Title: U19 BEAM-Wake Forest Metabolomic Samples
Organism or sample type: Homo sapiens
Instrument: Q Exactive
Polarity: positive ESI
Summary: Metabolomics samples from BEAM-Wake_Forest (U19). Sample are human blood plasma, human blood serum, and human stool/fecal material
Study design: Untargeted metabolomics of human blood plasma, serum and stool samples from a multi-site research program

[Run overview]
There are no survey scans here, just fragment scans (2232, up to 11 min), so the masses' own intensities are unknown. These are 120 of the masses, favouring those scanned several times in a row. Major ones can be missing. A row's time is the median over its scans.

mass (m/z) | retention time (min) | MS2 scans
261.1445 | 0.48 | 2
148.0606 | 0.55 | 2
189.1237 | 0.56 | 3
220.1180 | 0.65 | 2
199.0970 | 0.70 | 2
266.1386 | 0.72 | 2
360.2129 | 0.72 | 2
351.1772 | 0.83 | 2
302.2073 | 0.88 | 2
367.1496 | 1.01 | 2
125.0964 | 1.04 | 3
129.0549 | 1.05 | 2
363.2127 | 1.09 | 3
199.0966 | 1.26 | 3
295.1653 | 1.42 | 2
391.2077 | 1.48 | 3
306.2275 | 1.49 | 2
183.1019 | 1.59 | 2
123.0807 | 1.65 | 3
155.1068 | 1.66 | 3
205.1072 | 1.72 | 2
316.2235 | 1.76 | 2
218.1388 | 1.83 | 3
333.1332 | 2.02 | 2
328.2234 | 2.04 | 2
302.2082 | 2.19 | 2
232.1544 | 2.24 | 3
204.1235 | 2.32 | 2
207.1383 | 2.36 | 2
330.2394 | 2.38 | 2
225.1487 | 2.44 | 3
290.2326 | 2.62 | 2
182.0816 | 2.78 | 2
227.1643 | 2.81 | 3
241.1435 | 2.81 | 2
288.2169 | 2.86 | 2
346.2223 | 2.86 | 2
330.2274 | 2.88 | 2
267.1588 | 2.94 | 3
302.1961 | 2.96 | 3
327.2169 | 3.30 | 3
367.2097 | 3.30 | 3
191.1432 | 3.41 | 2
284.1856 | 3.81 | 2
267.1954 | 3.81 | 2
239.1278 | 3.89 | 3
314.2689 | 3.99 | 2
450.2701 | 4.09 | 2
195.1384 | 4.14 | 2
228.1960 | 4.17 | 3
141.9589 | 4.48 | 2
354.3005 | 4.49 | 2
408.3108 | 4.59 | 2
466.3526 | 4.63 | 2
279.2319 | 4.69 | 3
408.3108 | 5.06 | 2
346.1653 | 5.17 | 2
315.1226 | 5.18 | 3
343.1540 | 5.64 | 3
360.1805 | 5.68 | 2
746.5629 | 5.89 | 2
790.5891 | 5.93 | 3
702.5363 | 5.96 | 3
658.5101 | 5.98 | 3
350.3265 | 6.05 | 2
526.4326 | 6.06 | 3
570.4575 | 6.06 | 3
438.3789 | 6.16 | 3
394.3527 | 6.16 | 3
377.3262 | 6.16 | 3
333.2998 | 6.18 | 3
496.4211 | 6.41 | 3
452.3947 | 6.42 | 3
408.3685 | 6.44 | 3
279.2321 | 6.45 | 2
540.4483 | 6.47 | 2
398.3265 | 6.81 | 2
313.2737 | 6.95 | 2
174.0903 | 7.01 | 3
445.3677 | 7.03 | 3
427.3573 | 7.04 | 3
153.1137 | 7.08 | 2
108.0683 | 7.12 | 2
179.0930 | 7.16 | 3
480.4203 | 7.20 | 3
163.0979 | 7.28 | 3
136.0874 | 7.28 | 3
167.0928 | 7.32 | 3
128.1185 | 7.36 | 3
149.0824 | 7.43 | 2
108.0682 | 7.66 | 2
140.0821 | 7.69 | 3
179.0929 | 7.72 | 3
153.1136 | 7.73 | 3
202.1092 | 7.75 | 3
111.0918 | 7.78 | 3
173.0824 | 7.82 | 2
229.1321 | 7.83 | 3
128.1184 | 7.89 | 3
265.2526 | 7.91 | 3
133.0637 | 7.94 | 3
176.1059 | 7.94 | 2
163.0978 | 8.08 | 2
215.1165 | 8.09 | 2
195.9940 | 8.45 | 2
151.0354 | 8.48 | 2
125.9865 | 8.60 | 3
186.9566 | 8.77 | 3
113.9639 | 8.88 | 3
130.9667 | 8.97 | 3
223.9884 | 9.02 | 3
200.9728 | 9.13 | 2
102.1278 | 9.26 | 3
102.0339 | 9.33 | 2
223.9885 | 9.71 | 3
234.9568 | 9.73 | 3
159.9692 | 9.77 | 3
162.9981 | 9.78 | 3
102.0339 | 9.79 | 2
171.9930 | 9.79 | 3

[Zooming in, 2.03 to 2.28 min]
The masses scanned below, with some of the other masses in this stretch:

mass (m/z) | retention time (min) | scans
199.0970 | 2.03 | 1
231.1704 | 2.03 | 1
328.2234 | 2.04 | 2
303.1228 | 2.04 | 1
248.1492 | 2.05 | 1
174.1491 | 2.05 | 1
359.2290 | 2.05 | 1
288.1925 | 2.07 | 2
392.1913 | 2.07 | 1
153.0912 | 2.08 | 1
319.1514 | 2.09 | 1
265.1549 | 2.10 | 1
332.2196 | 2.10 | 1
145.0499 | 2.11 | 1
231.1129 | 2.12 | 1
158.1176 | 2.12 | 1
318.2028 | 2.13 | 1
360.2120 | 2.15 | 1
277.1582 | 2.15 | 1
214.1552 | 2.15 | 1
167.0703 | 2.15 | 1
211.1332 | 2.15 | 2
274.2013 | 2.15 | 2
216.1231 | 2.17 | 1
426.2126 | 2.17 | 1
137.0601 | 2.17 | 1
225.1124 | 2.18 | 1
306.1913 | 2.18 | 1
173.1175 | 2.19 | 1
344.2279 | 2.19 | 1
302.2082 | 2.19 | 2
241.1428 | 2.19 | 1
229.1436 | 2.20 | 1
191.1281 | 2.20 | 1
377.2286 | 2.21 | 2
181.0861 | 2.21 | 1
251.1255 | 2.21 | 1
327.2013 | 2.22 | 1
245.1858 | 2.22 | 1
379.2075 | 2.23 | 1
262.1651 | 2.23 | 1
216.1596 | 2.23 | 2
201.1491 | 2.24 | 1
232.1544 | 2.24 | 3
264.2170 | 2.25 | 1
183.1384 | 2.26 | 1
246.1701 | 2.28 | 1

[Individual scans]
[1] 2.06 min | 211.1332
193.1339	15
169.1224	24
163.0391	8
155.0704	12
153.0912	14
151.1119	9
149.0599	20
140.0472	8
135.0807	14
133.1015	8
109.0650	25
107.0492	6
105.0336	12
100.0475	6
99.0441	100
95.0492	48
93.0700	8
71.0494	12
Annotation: C12H19O3+; most likely C12H18O3 as [M+H]+. No structure assigned.
Assigned peaks: 71.0494 C4H7O+; 93.0700 C7H9+; 95.0492 C6H7O+; 99.0441 C5H7O2+; 105.0336 C7H5O+; 107.0492 C7H7O+; 109.0650 C7H9O+; 133.1015 C10H13+; 135.0807 C9H11O+; 149.0599 C9H9O2+; 151.1119 C10H15O+; 153.0912 C9H13O2+; 155.0704 C8H11O3+; 169.1224 C10H17O2+

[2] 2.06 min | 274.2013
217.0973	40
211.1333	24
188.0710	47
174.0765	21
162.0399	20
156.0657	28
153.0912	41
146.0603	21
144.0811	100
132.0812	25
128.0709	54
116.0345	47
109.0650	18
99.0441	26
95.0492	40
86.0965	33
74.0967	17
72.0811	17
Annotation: Tentative composition C14H28NO4+. This scan alone may not settle the call.
Assigned peaks: 72.0811 C4H10N+; 74.0967 C4H12N+; 86.0965 C5H12N+; 95.0492 C6H7O+; 99.0441 C5H7O2+; 109.0650 C7H9O+; 116.0345 C4H6NO3+; 128.0709 C6H10NO2+; 132.0812 C9H10N+; 144.0811 C10H10N+; 174.0765 C7H12NO4+; 211.1333 C12H19O3+

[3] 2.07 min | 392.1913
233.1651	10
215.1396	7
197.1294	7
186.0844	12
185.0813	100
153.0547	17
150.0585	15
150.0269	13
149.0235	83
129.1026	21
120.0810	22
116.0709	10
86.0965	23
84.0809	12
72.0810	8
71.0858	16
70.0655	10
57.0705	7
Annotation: Tentative composition C17H30NO9+.
Assigned peaks: 57.0705 C4H9+; 71.0858 C5H11+; 149.0235 C8H5O3+; 153.0547 C8H9O3+; 185.0813 C9H13O4+

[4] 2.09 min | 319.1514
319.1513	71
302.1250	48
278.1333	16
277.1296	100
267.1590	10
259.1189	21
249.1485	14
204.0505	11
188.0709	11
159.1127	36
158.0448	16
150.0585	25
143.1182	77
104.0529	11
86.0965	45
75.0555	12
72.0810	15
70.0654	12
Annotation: Tentative composition C14H19N6O3+. This scan alone may not settle the call.
Assigned peaks: 70.0654 C4H8N+; 72.0810 C4H10N+; 75.0555 C2H7N2O+; 86.0965 C5H12N+; 143.1182 C7H15N2O+; 159.1127 C7H15N2O2+; 188.0709 C11H10NO2+; 249.1485 C13H19N3O2+•; 259.1189 C13H15N4O2+; 277.1296 C13H17N4O3+; 302.1250 C14H16N5O3+; 319.1513 precursor

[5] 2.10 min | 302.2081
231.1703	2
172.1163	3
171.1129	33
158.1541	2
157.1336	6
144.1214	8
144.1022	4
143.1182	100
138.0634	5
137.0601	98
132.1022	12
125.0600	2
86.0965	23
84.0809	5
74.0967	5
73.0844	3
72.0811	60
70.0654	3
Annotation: C14H28N3O4+; most likely C14H27N3O4 as [M+H]+. No structure assigned.
Candidates for C14H27N3O4 [M+H]+, with the chance of each: Ala-Val-Leu, CC(C)CC(NC(=O)C(NC(=O)C(C)N)C(C)C)C(=O)O, p=0.19; Ala-Val-Ile, CCC(C)C(NC(=O)C(NC(=O)C(C)N)C(C)C)C(=O)O, p=0.09; not listed, p=0.72
Assigned peaks: 72.0811 C4H10N+; 74.0967 C4H12N+; 84.0809 C5H10N+; 86.0965 C5H12N+; 132.1022 C6H14NO2+; 137.0601 C8H9O2+; 143.1182 C7H15N2O+; 144.1022 C7H14NO2+; 157.1336 C8H17N2O+; 171.1129 C8H15N2O2+

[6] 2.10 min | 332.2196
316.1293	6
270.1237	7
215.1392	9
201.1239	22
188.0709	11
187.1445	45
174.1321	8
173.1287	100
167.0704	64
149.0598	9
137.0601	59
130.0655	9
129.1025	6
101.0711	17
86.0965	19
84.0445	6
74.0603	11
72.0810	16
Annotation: C15H30N3O5+; most likely C15H29N3O5 as [M+H]+. No structure assigned.
Candidates for C15H29N3O5 [M+H]+, with the chance of each: Thr-Val-Leu, CC(C)CC(NC(=O)C(NC(=O)C(N)C(C)O)C(C)C)C(=O)O, p=0.16; Thr-Val-Ile, CCC(C)C(NC(=O)C(NC(=O)C(N)C(C)O)C(C)C)C(=O)O, p=0.09; not listed, p=0.75
Assigned peaks: 72.0810 C4H10N+; 74.0603 C3H8NO+; 84.0445 C4H6NO+; 86.0965 C5H12N+; 101.0711 C4H9N2O+; 129.1025 C6H13N2O+; 130.0655 C9H8N+; 137.0601 C8H9O2+; 149.0598 C9H9O2+; 167.0704 C9H11O3+; 173.1287 C8H17N2O2+; 187.1445 C9H19N2O2+; 201.1239 C9H17N2O3+; 215.1392 C10H19N2O3+

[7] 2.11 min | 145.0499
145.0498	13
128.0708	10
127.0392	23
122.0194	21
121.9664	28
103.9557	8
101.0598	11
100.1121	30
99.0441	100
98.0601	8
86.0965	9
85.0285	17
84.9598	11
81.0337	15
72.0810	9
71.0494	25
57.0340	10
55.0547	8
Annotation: Composition C6H9O4+; not identified further.
Assigned peaks: 55.0547 C4H7+; 57.0340 C3H5O+; 71.0494 C4H7O+; 81.0337 C5H5O+; 85.0285 C4H5O2+; 99.0441 C5H7O2+; 101.0598 C5H9O2+; 127.0392 C6H7O3+; 145.0498 precursor

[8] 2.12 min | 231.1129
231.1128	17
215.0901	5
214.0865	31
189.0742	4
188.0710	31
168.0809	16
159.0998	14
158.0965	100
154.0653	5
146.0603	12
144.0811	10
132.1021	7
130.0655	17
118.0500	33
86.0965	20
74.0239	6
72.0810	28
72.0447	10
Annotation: [M+H]+ of C13H14N2O2, probably Tetrahydroharman-3-carboxylic acid, CC1NC(C(=O)O)Cc2c1[nH]c1ccccc21. Likely class: Harmala alkaloids.
Candidates for C13H14N2O2 [M+H]+, with the chance of each: Tetrahydroharman-3-carboxylic acid, CC1NC(C(=O)O)Cc2c1[nH]c1ccccc21, p=0.72; not listed, p=0.28
Assigned peaks: 72.0447 C3H6NO+; 72.0810 C4H10N+; 74.0239 C2H4NO2+; 130.0655 C9H8N+ indolylmethyl (quinolinium); 144.0811 C10H10N+; 146.0603 C9H8NO+; 154.0653 C11H8N+; 158.0965 C11H12N+; 168.0809 C12H10N+; 188.0710 C11H10NO2+; 214.0865 C13H12NO2+; 231.1128 precursor

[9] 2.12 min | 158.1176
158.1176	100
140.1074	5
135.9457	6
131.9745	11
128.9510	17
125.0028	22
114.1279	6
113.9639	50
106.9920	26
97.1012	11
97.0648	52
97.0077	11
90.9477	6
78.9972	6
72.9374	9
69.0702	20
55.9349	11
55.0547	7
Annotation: C8H16NO2+; most likely C8H15NO2 as [M+H]+. No structure assigned.

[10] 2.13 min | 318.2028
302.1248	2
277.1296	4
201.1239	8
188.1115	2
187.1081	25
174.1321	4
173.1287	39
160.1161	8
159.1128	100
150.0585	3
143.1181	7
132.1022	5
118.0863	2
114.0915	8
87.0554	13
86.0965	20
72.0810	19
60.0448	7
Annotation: C14H28N3O5+; most likely C14H27N3O5 as [M+H]+. No structure assigned. Likely class: Carboxylic acids and derivatives.
Candidates for C14H27N3O5 [M+H]+, with the chance of each: Ser-Val-Ile, CCC(C)C(NC(=O)C(NC(=O)C(N)CO)C(C)C)C(=O)O, p=0.20; Ser-Val-Leu, CC(C)CC(NC(=O)C(NC(=O)C(N)CO)C(C)C)C(=O)O, p=0.15; Ser-Leu-Val, CC(C)CC(NC(=O)C(N)CO)C(=O)NC(C(=O)O)C(C)C, p=0.07; not listed, p=0.58
Assigned peaks: 60.0448 C2H6NO+; 72.0810 C4H10N+; 86.0965 C5H12N+; 87.0554 C3H7N2O+; 114.0915 C6H12NO+; 132.1022 C6H14NO2+; 143.1181 C7H15N2O+; 159.1128 C7H15N2O2+; 173.1287 C8H17N2O2+; 187.1081 C8H15N2O3+; 201.1239 C9H17N2O3+

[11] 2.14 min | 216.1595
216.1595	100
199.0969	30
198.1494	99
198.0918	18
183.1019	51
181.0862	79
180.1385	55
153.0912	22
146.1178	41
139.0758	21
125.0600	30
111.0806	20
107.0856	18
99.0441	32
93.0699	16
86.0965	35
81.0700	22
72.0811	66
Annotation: C11H22NO3+; most likely C11H21NO3 as [M+H]+. No structure assigned.
Assigned peaks: 72.0811 C4H10N+; 81.0700 C6H9+; 86.0965 C5H12N+; 93.0699 C7H9+; 99.0441 C5H7O2+; 107.0856 C8H11+; 111.0806 C7H11O+; 139.0758 C8H11O2+; 146.1178 C7H16NO2+; 153.0912 C9H13O2+; 180.1385 C11H18NO+; 198.1494 C11H20NO2+; 216.1595 precursor

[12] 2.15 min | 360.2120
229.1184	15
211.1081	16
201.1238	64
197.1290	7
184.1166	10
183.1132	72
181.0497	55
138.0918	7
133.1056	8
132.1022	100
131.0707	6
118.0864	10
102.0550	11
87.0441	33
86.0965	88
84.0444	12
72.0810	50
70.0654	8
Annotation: C16H30N3O6+; most likely C16H29N3O6 as [M+H]+. No structure assigned.
Candidates for C16H29N3O6 [M+H]+, with the chance of each: Glu-Val-Leu, CC(C)CC(NC(=O)C(NC(=O)C(N)CCC(=O)O)C(C)C)C(=O)O, p=0.09; Glu-Val-Ile, CCC(C)C(NC(=O)C(NC(=O)C(N)CCC(=O)O)C(C)C)C(=O)O, p=0.03; not listed, p=0.88
Assigned peaks: 70.0654 C4H8N+; 72.0810 C4H10N+; 84.0444 C4H6NO+; 86.0965 C5H12N+; 87.0441 C4H7O2+; 102.0550 C4H8NO2+; 118.0864 C5H12NO2+; 131.0707 C6H11O3+; 132.1022 C6H14NO2+; 138.0918 C8H12NO+; 181.0497 C9H9O4+; 183.1132 C9H15N2O2+; 197.1290 C10H17N2O2+; 201.1238 C9H17N2O3+; 211.1081 C10H15N2O3+; 229.1184 C10H17N2O4+

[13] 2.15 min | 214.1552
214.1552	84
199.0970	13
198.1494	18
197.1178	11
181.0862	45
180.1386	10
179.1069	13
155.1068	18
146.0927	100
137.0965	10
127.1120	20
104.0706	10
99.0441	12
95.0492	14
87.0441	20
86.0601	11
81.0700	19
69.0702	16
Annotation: C10H20N3O2+; most likely C10H19N3O2 as [M+H]+. No structure assigned.
Candidates for C10H19N3O2 [M+H]+, with the chance of each: N-(3-carboxypropyl)-N-(3-methyl-2-butenyl) guanidine, CC(C)=CCN(CCCC(=O)O)C(=N)N, p=0.12; CC(C)=CCNC(N)=NCCCC(=O)O, p=0.06; CC(C)=CCOC(=O)CCCN=C(N)N (in silico), p=0.04; not listed, p=0.78
Assigned peaks: 69.0702 C5H9+; 81.0700 C6H9+; 86.0601 C4H8NO+; 87.0441 C4H7O2+; 95.0492 C6H7O+; 99.0441 C5H7O2+; 104.0706 C4H10NO2+; 127.1120 C8H15O+; 137.0965 C9H13O+; 146.0927 C5H12N3O2+; 155.1068 C9H15O2+; 214.1552 precursor

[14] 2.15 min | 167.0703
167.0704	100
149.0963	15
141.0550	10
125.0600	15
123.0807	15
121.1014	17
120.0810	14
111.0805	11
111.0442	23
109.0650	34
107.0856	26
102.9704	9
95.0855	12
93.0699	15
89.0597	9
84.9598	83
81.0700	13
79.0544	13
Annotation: Mass differences fit C2H2O to 125.0600, CO2 to 123.0807, C2H2O3 to 93.0699, C3H2O3 to 81.0700. By mass alone: 141.0550 C7H9O3+, 125.0600 C7H9O2+, 123.0807 C8H11O+, 111.0805 C7H11O+, 111.0442 C6H7O2+, 109.0650 C7H9O+, 107.0856 C8H11+, 95.0855 C7H11+, 93.0699 C7H9+, 89.0597 C4H9O2+, 81.0700 C6H9+, 79.0544 C6H7+. No formula scored well. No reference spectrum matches.

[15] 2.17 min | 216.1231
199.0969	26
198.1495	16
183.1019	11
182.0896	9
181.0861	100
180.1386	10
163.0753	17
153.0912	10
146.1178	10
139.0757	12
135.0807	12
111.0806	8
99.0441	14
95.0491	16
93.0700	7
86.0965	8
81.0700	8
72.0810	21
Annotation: Composition C10H18NO4+; not identified further.
Assigned peaks: 81.0700 C6H9+; 93.0700 C7H9+; 95.0491 C6H7O+; 99.0441 C5H7O2+; 111.0806 C7H11O+; 135.0807 C9H11O+; 139.0757 C8H11O2+; 153.0912 C9H13O2+; 163.0753 C10H11O2+; 181.0861 C10H13O3+; 199.0969 C10H15O4+

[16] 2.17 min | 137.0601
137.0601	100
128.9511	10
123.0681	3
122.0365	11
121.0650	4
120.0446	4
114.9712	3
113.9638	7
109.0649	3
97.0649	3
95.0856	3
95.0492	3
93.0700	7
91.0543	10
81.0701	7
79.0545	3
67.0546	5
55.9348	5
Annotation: Mass differences fit CO to 109.0649, C2H2O to 95.0492, CO2 to 93.0700, CH2O2 to 91.0543. By mass alone: 121.0650 C8H9O+, 109.0649 C7H9O+, 97.0649 C6H9O+, 95.0492 C6H7O+, 93.0700 C7H9+, 91.0543 C7H7+, 81.0701 C6H9+, 79.0545 C6H7+, 67.0546 C5H7+. Possible markers: 91.0543 (benzyl or tropylium). No formula scored well. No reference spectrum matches.

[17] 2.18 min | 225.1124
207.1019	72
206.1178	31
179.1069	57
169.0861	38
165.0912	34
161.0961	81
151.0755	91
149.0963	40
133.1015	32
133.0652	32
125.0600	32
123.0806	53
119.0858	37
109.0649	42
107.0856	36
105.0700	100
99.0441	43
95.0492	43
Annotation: Composition C12H17O4+; not identified further.
Assigned peaks: 95.0492 C6H7O+; 99.0441 C5H7O2+; 105.0700 C8H9+; 107.0856 C8H11+; 109.0649 C7H9O+; 119.0858 C9H11+; 123.0806 C8H11O+; 125.0600 C7H9O2+; 133.0652 C9H9O+; 133.1015 C10H13+; 149.0963 C10H13O+; 151.0755 C9H11O2+; 161.0961 C11H13O+; 165.0912 C10H13O2+; 169.0861 C9H13O3+; 179.1069 C11H15O2+; 207.1019 C12H15O3+

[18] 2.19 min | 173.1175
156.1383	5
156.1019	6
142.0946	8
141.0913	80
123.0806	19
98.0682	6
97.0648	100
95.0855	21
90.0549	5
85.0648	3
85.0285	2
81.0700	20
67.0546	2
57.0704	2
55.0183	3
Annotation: C9H17O3+; most likely C9H16O3 as [M+H]+. No structure assigned.
Candidates for C9H16O3 [M+H]+, with the chance of each: methyl 3-(oxan-3-yl)propanoate, COC(=O)CCC1CCCOC1, p=0.11; not listed, p=0.89
Assigned peaks: 81.0700 C6H9+; 95.0855 C7H11+; 97.0648 C6H9O+; 123.0806 C8H11O+; 141.0913 C8H13O2+

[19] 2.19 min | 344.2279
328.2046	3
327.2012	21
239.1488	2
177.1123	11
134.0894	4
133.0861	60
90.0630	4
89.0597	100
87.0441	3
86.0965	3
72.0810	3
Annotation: heptaethylene glycol, OCCOCCOCCOCCOCCOCCOCCO or a close isomer (C14H30O8, [M+NH4]+).
Candidates for C14H30O8 [M+NH4]+, with the chance of each: heptaethylene glycol, OCCOCCOCCOCCOCCOCCOCCO, p=0.48; not listed, p=0.52
Assigned peaks: 89.0597 C4H9O2+; 133.0861 C6H13O3+; 177.1123 C8H17O4+; 327.2012 C14H31O8+

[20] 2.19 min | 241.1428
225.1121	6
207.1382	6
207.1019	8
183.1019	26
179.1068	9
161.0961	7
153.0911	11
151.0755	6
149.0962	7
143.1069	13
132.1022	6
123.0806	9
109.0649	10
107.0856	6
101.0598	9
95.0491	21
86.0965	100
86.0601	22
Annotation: By mass alone: 153.0911 C9H13O2+, 151.0755 C9H11O2+, 149.0962 C10H13O+, 143.1069 C8H15O2+, 132.1022 C6H14NO2+, 123.0806 C8H11O+, 109.0649 C7H9O+, 107.0856 C8H11+, 101.0598 C5H9O2+, 95.0491 C6H7O+, 86.0965 C5H12N+. Possible markers: 86.0965 (leucine or isoleucine immonium). No formula scored well. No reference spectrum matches.

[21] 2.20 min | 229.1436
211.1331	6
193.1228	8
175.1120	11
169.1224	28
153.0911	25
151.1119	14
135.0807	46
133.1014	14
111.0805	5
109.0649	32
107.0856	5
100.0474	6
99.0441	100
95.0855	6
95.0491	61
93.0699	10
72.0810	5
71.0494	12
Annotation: C12H21O4+; most likely C12H20O4 as [M+H]+. No structure assigned.
Assigned peaks: 71.0494 C4H7O+; 93.0699 C7H9+; 95.0491 C6H7O+; 95.0855 C7H11+; 99.0441 C5H7O2+; 107.0856 C8H11+; 109.0649 C7H9O+; 111.0805 C7H11O+; 133.1014 C10H13+; 135.0807 C9H11O+; 151.1119 C10H15O+; 153.0911 C9H13O2+; 169.1224 C10H17O2+; 175.1120 C12H15O+; 193.1228 C12H17O2+; 211.1331 C12H19O3+

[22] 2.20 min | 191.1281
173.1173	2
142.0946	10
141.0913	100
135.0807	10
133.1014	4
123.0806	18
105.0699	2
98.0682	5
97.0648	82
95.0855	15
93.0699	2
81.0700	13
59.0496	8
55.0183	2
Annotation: C9H19O4+; most likely C9H18O4 as [M+H]+. No structure assigned.
Candidates for C9H18O4 [M+H]+, with the chance of each: 2-(methoxymethyl)-4,6-dimethyloxane-3,5-diol, COCC1OC(C)C(O)C(C)C1O, p=0.04; methyl (6S)-6,8-dihydroxyoctanoate, COC(=O)CCCCC(O)CCO, p=0.04; 2-(methoxymethyl)-5,6-dimethyloxane-3,4-diol, COCC1OC(C)C(C)C(O)C1O, p=0.04; not listed, p=0.88
Assigned peaks: 59.0496 C3H7O+; 81.0700 C6H9+; 95.0855 C7H11+; 97.0648 C6H9O+; 123.0806 C8H11O+; 141.0913 C8H13O2+

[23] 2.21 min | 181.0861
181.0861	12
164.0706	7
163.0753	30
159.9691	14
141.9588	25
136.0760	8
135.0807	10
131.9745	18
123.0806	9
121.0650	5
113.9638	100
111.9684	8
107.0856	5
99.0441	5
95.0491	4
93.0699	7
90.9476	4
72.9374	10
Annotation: Composition C10H13O3+; not identified further. This scan alone may not settle the call. Much of the strong signal is not assigned to this ion.

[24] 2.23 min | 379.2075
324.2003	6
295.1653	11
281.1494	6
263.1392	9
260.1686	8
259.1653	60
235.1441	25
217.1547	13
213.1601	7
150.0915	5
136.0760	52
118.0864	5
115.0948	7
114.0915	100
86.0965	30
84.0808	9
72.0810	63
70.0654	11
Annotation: C16H31N2O8+; most likely C16H30N2O8 as [M+H]+. No structure assigned. Likely class: Carboxylic acids and derivatives.
Assigned peaks: 70.0654 C4H8N+; 72.0810 C4H10N+; 84.0808 C5H10N+; 86.0965 C5H12N+; 114.0915 C6H12NO+; 118.0864 C5H12NO2+; 136.0760 C8H10NO+; 150.0915 C9H12NO+; 213.1601 C11H21N2O2+; 217.1547 C10H21N2O3+; 235.1441 C13H19N2O2+; 259.1653 C12H23N2O4+; 263.1392 C14H19N2O3+; 281.1494 C14H21N2O4+; 295.1653 C15H23N2O4+

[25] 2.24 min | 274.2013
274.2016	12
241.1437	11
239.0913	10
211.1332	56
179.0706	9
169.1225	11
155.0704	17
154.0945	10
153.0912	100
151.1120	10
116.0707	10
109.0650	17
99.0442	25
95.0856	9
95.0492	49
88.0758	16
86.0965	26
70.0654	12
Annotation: Tentative composition C14H28NO4+.
Assigned peaks: 95.0492 C6H7O+; 95.0856 C7H11+; 99.0442 C5H7O2+; 109.0650 C7H9O+; 169.1225 C10H17O2+; 211.1332 C12H19O3+; 274.2016 precursor

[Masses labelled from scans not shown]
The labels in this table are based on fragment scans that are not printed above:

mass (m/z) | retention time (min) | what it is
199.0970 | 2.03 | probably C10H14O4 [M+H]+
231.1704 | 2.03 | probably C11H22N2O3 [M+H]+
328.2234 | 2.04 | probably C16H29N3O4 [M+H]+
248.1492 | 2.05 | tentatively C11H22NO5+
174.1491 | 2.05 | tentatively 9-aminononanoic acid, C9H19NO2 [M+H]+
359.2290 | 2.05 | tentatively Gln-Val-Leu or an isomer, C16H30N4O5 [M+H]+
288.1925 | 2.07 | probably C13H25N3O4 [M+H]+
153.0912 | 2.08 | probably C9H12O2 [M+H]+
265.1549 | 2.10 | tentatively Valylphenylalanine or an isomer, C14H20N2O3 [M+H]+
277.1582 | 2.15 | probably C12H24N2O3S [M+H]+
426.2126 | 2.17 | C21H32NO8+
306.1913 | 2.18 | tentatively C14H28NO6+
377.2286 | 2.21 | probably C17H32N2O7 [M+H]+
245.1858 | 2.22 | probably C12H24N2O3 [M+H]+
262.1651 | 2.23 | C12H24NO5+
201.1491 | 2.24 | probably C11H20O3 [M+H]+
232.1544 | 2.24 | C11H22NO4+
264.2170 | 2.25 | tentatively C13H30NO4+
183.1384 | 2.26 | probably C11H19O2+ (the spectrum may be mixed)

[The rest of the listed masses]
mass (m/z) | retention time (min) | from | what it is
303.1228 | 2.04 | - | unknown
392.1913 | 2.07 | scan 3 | tentatively C17H30NO9+
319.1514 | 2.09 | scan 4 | tentatively C14H19N6O3+
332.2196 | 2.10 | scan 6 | probably C15H29N3O5 [M+H]+
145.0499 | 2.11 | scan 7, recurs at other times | C6H9O4+ (perhaps background, or a peak's tail)
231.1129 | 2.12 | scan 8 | likely Tetrahydroharman-3-carboxylic acid, C13H14N2O2 [M+H]+
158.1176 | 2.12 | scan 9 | probably C8H15NO2 [M+H]+
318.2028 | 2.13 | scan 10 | probably C14H27N3O5 [M+H]+
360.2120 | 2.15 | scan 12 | probably C16H29N3O6 [M+H]+
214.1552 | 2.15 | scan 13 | probably C10H19N3O2 [M+H]+
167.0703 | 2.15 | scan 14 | unknown
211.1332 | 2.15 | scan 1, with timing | probably [M+H-H2O]+ of the molecule that gives 229.1436 (C12H20O4)
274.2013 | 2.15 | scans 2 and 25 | tentatively C14H28NO4+
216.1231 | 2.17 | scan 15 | C10H18NO4+
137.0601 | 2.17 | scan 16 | unknown
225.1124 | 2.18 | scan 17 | C12H17O4+
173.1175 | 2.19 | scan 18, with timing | probably [M+H-H2O]+ of the molecule that gives 191.1281 (C9H18O4)
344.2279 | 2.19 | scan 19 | heptaethylene glycol or an isomer, C14H30O8 [M+NH4]+, usually a lab contaminant
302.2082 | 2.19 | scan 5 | probably C14H27N3O4 [M+H]+
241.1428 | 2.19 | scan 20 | unknown
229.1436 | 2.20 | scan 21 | probably C12H20O4 [M+H]+
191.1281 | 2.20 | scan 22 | probably C9H18O4 [M+H]+
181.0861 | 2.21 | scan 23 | probably C10H13O3+ (the spectrum may be mixed)
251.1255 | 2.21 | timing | probably [M+Na]+ of the molecule that gives 229.1436 (C12H20O4)
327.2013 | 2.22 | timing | probably [M+H]+ of the molecule that gives 344.2279 (heptaethylene glycol or an isomer), usually a lab contaminant
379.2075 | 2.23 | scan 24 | probably C16H30N2O8 [M+H]+
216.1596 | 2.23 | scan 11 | probably C11H21NO3 [M+H]+
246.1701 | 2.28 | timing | probably [M+NH4]+ of the molecule that gives 229.1436 (C12H20O4)

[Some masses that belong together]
- At 2.19 min, 2 masses probably come from one molecule, heptaethylene glycol or an isomer (C14H30O8), usually a lab contaminant: 344.2279 [M+NH4]+ and 327.2013 [M+H]+.
- At 2.20 min, 4 masses probably come from one molecule, C12H20O4: 229.1436 [M+H]+, 251.1255 [M+Na]+, 246.1701 [M+NH4]+ and 211.1332 [M+H-H2O]+.
- At 2.20 min, 2 masses probably come from one molecule, C9H18O4: 191.1281 [M+H]+ and 173.1175 [M+H-H2O]+.